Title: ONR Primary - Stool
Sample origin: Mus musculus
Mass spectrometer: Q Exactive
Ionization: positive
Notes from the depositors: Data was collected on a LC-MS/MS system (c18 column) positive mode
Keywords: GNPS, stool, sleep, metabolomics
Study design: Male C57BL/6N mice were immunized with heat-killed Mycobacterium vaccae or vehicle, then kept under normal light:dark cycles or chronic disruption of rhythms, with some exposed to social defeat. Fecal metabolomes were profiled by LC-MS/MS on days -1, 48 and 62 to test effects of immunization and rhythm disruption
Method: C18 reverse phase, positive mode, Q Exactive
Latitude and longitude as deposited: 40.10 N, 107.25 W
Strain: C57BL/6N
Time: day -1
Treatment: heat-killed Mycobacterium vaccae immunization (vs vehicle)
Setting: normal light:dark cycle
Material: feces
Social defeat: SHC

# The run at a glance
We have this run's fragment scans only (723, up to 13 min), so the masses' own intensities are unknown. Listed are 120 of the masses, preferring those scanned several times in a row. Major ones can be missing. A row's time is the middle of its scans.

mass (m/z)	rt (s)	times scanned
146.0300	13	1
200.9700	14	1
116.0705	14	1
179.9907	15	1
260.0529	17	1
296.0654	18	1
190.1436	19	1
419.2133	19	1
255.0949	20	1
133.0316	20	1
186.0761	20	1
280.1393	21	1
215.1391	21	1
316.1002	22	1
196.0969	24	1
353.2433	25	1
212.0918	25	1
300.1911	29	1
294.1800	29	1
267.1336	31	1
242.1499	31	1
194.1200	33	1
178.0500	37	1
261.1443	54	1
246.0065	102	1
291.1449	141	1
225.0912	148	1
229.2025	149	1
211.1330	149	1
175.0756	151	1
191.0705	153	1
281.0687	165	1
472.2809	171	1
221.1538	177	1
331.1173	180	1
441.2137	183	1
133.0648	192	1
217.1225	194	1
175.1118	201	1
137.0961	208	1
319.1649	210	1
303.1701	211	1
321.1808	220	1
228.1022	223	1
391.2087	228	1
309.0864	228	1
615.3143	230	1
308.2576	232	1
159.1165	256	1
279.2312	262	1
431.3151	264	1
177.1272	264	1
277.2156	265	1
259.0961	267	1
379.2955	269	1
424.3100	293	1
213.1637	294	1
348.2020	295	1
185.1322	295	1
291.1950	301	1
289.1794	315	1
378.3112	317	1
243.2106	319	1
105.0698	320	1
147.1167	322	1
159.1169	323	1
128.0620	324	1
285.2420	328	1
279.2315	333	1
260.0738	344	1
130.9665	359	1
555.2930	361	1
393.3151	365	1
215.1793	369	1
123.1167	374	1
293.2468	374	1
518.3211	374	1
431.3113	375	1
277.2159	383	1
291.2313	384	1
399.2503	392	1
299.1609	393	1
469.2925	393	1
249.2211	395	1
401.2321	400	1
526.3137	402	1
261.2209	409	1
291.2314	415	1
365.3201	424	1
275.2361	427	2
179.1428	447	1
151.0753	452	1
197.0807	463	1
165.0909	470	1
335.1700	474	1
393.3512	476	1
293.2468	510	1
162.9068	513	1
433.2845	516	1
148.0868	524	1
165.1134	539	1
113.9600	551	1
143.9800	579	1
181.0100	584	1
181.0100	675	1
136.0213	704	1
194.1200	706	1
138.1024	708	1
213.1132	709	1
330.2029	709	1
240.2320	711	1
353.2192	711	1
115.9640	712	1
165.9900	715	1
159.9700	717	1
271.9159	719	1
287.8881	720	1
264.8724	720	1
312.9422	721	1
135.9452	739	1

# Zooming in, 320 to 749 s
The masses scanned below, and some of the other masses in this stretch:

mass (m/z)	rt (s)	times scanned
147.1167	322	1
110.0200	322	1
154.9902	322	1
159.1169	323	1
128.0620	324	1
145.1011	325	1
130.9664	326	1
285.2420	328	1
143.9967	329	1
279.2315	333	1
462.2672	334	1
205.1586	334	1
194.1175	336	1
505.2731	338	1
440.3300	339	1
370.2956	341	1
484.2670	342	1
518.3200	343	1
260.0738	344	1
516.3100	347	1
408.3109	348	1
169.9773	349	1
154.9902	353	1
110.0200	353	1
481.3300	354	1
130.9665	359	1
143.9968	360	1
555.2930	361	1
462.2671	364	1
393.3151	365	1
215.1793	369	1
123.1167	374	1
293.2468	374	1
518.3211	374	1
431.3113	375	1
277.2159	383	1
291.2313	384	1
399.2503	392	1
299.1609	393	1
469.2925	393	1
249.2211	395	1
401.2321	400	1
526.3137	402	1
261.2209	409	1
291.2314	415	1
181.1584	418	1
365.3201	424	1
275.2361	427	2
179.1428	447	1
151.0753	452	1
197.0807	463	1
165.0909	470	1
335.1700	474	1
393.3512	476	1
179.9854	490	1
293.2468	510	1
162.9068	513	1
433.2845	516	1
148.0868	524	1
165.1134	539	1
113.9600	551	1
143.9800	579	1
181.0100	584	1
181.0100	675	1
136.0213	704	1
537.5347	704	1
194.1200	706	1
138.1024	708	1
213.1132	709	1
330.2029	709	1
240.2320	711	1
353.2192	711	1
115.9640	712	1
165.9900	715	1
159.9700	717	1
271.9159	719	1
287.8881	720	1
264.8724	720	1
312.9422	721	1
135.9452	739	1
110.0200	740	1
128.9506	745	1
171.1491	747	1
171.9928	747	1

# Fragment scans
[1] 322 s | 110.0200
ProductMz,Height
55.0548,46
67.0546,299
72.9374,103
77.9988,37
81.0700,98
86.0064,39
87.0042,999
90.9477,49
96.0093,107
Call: Reads as inorganic or metal-containing ion. This scan alone may not settle the call.

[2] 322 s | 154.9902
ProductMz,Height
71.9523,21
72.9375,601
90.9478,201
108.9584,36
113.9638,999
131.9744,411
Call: Reads as inorganic or metal-containing ion.

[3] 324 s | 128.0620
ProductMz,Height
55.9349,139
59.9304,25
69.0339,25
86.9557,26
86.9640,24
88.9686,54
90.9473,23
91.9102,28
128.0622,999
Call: Reads as inorganic or metal-containing ion. This scan alone may not settle the call.

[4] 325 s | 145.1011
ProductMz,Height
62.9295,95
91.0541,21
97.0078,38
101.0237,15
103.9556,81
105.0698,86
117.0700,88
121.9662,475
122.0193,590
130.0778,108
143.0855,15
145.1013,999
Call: Losses from the precursor: C2H4 to 117.0700. The ion is C11H13+. This scan alone may not settle the call.

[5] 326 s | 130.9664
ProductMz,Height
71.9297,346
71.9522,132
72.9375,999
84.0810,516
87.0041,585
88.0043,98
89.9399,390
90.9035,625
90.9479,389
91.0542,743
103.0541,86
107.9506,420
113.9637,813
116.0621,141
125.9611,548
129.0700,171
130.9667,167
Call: Reads as inorganic or metal-containing ion.

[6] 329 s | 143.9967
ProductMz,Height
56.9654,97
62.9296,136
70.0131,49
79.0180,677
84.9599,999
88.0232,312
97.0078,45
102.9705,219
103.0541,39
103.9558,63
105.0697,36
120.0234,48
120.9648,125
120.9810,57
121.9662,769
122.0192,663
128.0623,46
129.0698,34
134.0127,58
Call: Reads as inorganic or metal-containing ion. This scan alone may not settle the call.

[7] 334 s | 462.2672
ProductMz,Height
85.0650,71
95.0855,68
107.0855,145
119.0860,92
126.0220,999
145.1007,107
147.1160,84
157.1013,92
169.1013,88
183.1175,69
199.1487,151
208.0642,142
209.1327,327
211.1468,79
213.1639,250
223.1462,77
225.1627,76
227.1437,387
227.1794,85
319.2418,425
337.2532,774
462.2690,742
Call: Ion formula probably C26H40NO4S+.

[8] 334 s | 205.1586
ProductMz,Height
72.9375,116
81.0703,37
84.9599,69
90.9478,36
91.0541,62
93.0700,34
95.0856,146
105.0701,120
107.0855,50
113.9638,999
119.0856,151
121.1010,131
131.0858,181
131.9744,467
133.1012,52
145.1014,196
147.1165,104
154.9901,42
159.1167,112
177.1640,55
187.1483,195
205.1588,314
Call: Losses from the precursor: H2O to 187.1483, C2H6O to 159.1167. The ion is C14H21O+.

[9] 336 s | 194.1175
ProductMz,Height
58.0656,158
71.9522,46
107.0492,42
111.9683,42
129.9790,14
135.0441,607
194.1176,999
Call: Losses from the precursor: C3H9N to 135.0441. [M]+ of C11H16NO2; best candidate, uncertain: (4-carboxyphenyl)methyl-trimethylazanium, C[N+](C)(C)Cc1ccc(C(=O)O)cc1.
Ranked candidates for C11H16NO2 [M]+: (4-carboxyphenyl)methyl-trimethylazanium, C[N+](C)(C)Cc1ccc(C(=O)O)cc1, p=58%; (3-carboxyphenyl)methyl-trimethylazanium, C[N+](C)(C)Cc1cccc(C(=O)O)c1, p=6%; something else, p=36%

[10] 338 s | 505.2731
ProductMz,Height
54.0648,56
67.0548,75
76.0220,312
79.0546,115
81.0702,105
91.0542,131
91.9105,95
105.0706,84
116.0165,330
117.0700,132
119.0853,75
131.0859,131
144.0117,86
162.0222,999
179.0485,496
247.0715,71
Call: Ion formula probably C27H41N2O5S+.

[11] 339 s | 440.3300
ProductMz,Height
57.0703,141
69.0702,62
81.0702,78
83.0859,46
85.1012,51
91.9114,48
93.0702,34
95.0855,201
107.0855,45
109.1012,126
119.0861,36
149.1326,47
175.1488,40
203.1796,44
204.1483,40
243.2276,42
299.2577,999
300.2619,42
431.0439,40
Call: By mass alone: 109.1012 C8H13+, 95.0855 C7H11+, 81.0702 C6H9+, 69.0702 C5H9+, 57.0703 C4H9+. Tentative formulas, best first: C24H46N3O2S+ 0.09. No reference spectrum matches.

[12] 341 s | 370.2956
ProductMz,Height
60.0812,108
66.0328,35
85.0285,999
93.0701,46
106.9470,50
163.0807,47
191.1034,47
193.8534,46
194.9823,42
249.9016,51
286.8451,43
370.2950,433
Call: The ion is C21H40NO4+. This scan alone may not settle the call.

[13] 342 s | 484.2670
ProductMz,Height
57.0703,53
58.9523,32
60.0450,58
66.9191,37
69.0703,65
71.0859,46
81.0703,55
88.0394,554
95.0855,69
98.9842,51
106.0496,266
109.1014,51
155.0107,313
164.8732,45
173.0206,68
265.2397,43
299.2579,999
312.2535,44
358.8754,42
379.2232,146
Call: Tentatively the lipid LPS 15:0 (C21H42NO9P, [M+H]+).

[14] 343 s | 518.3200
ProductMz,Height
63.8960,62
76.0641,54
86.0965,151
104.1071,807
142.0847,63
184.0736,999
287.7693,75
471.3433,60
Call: By mass alone: 104.1071 C5H14NO+, 86.0965 C5H12N+. Formula: undetermined. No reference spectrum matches.

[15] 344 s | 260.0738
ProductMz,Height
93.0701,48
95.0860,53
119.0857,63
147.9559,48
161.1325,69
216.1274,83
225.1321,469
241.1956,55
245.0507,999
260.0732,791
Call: Ion formula probably C14H14NO2S+.

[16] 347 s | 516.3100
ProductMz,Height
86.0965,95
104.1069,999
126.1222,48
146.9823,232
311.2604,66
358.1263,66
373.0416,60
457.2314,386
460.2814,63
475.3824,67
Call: By mass alone: 104.1069 C5H14NO+, 86.0965 C5H12N+. Formula: undetermined. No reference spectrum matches.

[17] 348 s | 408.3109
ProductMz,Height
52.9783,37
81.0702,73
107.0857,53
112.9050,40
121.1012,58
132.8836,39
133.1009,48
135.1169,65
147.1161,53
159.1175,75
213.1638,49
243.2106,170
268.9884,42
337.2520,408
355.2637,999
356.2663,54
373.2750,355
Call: Losses from the precursor: H2O + NH3 to 373.2750. Tentatively 7alpha-hydroxy-3-oxo-5beta-cholan-24-oate, CC(CCC(=O)O)C1CCC2C3C(O)CC4CC(=O)CCC4(C)C3CCC12C or a related isomer (C24H38O4, [M+NH4]+). Likely class: Steroids and steroid derivatives.

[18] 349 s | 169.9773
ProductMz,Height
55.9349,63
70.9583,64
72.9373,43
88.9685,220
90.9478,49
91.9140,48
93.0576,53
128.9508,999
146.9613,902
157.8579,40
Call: Reads as inorganic or metal-containing ion.

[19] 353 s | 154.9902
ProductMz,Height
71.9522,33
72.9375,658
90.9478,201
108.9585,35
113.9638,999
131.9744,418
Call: Reads as inorganic or metal-containing ion.

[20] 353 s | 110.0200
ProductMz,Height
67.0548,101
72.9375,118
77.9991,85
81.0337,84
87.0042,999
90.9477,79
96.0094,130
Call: Formula: undetermined. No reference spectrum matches.

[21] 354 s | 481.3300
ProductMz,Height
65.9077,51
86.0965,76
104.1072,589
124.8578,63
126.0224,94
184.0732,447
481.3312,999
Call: By mass alone: 104.1072 C5H14NO+, 86.0965 C5H12N+. Formula: undetermined. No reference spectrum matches.

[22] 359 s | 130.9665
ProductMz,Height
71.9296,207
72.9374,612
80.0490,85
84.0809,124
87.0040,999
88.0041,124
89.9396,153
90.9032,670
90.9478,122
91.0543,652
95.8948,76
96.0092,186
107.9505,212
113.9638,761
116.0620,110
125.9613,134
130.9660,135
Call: Reads as inorganic or metal-containing ion.

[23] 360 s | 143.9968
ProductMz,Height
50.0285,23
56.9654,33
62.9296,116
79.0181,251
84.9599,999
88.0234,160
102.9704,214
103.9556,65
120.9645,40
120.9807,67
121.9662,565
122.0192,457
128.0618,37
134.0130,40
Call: Reads as inorganic or metal-containing ion.

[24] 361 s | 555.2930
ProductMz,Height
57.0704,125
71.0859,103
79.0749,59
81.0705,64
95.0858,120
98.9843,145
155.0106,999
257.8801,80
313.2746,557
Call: Tentatively the lipid LPI 16:0 (C25H49O12P, [M+H-H2O]+).

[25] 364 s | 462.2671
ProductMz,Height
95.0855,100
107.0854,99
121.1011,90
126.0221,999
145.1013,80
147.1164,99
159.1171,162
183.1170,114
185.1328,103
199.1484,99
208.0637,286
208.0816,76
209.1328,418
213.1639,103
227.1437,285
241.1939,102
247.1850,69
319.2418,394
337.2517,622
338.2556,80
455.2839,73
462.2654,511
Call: Ion formula probably C26H40NO4S+.

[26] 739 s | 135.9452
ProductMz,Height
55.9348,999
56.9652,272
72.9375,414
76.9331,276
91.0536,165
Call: Reads as inorganic or metal-containing ion.

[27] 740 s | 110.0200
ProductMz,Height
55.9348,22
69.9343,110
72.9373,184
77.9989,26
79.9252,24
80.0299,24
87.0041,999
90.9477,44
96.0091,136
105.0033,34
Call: Reads as inorganic or metal-containing ion.

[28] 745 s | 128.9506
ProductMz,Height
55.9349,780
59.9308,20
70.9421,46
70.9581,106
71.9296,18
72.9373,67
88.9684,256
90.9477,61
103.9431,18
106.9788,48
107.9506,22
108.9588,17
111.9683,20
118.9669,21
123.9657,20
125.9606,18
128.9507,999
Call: Reads as inorganic or metal-containing ion.

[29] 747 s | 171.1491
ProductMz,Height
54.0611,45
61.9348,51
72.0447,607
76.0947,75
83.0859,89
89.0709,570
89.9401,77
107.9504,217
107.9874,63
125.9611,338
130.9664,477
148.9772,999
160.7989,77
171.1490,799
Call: Ion formula probably C9H19N2O+. Much of the strong signal is not assigned to this ion.

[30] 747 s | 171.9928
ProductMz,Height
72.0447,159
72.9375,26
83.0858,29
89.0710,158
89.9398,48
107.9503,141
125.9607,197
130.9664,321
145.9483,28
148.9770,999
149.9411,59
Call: Reads as inorganic or metal-containing ion.

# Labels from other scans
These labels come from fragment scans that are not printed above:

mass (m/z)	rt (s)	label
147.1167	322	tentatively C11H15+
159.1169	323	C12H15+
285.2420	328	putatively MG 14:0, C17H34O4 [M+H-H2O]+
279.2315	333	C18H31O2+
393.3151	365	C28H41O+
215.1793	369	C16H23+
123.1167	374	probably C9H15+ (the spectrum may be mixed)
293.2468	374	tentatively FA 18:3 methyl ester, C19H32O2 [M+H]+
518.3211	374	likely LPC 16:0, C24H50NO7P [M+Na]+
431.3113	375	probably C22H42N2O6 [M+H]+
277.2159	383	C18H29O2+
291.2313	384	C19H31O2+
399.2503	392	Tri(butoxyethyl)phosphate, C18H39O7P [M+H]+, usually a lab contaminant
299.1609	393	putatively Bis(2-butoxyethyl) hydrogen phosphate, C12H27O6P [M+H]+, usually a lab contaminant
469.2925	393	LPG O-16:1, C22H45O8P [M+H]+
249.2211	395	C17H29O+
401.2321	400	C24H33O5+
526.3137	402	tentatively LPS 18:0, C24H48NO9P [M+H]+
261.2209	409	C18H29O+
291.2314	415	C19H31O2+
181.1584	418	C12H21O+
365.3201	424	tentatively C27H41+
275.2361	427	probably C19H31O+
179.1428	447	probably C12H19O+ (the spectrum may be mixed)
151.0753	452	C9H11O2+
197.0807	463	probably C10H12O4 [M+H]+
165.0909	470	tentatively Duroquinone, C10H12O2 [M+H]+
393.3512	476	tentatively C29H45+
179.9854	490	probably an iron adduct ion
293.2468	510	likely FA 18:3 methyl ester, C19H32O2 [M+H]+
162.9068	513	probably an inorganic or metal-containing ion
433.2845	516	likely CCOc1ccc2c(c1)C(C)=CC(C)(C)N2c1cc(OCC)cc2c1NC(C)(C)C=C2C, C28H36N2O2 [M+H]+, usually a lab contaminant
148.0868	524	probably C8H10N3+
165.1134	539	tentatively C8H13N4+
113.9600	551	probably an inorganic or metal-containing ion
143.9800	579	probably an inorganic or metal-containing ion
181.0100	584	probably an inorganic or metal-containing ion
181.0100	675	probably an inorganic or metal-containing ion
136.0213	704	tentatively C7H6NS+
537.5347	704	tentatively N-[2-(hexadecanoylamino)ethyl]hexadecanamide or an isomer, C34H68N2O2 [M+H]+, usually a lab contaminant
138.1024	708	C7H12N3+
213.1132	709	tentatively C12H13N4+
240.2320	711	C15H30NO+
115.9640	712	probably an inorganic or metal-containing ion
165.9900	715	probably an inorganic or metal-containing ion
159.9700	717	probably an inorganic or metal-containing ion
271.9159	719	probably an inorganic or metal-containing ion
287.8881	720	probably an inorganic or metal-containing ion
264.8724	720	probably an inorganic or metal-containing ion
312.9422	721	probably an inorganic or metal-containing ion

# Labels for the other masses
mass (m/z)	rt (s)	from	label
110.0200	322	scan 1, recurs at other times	probably an inorganic or metal-containing ion (perhaps background, or a peak's tail)
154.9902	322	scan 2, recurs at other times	probably an inorganic or metal-containing ion (perhaps background, or a peak's tail)
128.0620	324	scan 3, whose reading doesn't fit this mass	unassigned
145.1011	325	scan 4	probably C11H13+
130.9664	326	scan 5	probably an inorganic or metal-containing ion
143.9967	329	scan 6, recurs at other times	probably an inorganic or metal-containing ion (perhaps background, or a peak's tail)
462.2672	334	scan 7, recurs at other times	tentatively C26H40NO4S+ (perhaps background, or a peak's tail)
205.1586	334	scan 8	probably C14H21O+
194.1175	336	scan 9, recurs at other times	tentatively (4-carboxyphenyl)methyl-trimethylazanium, C11H16NO2 [M]+, usually a lab contaminant (perhaps background, or a peak's tail)
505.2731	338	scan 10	tentatively C27H41N2O5S+
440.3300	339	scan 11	unassigned
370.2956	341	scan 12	probably C21H40NO4+
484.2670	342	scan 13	tentatively LPS 15:0, C21H42NO9P [M+H]+
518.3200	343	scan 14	unassigned
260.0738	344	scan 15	tentatively C14H14NO2S+
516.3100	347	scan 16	unassigned
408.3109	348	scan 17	tentatively 7alpha-hydroxy-3-oxo-5beta-cholan-24-oate or an isomer, C24H38O4 [M+NH4]+
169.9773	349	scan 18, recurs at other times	probably an inorganic or metal-containing ion (perhaps background, or a peak's tail)
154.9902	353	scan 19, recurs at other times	probably an inorganic or metal-containing ion (perhaps background, or a peak's tail)
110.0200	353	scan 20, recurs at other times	unassigned (perhaps background, or a peak's tail)
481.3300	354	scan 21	unassigned
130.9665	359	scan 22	probably an inorganic or metal-containing ion
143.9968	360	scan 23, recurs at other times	probably an inorganic or metal-containing ion (perhaps background, or a peak's tail)
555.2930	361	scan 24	tentatively LPI 16:0, C25H49O12P [M+H-H2O]+
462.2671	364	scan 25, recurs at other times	tentatively C26H40NO4S+ (perhaps background, or a peak's tail)
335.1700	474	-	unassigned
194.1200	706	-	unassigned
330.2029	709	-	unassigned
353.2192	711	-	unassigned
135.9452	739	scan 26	probably an inorganic or metal-containing ion
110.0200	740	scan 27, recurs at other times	probably an inorganic or metal-containing ion (perhaps background, or a peak's tail)
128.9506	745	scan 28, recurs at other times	probably an inorganic or metal-containing ion (perhaps background, or a peak's tail)
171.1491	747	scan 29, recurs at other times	tentatively C9H19N2O+ (the spectrum may be mixed) (perhaps background, or a peak's tail)
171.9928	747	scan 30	probably an inorganic or metal-containing ion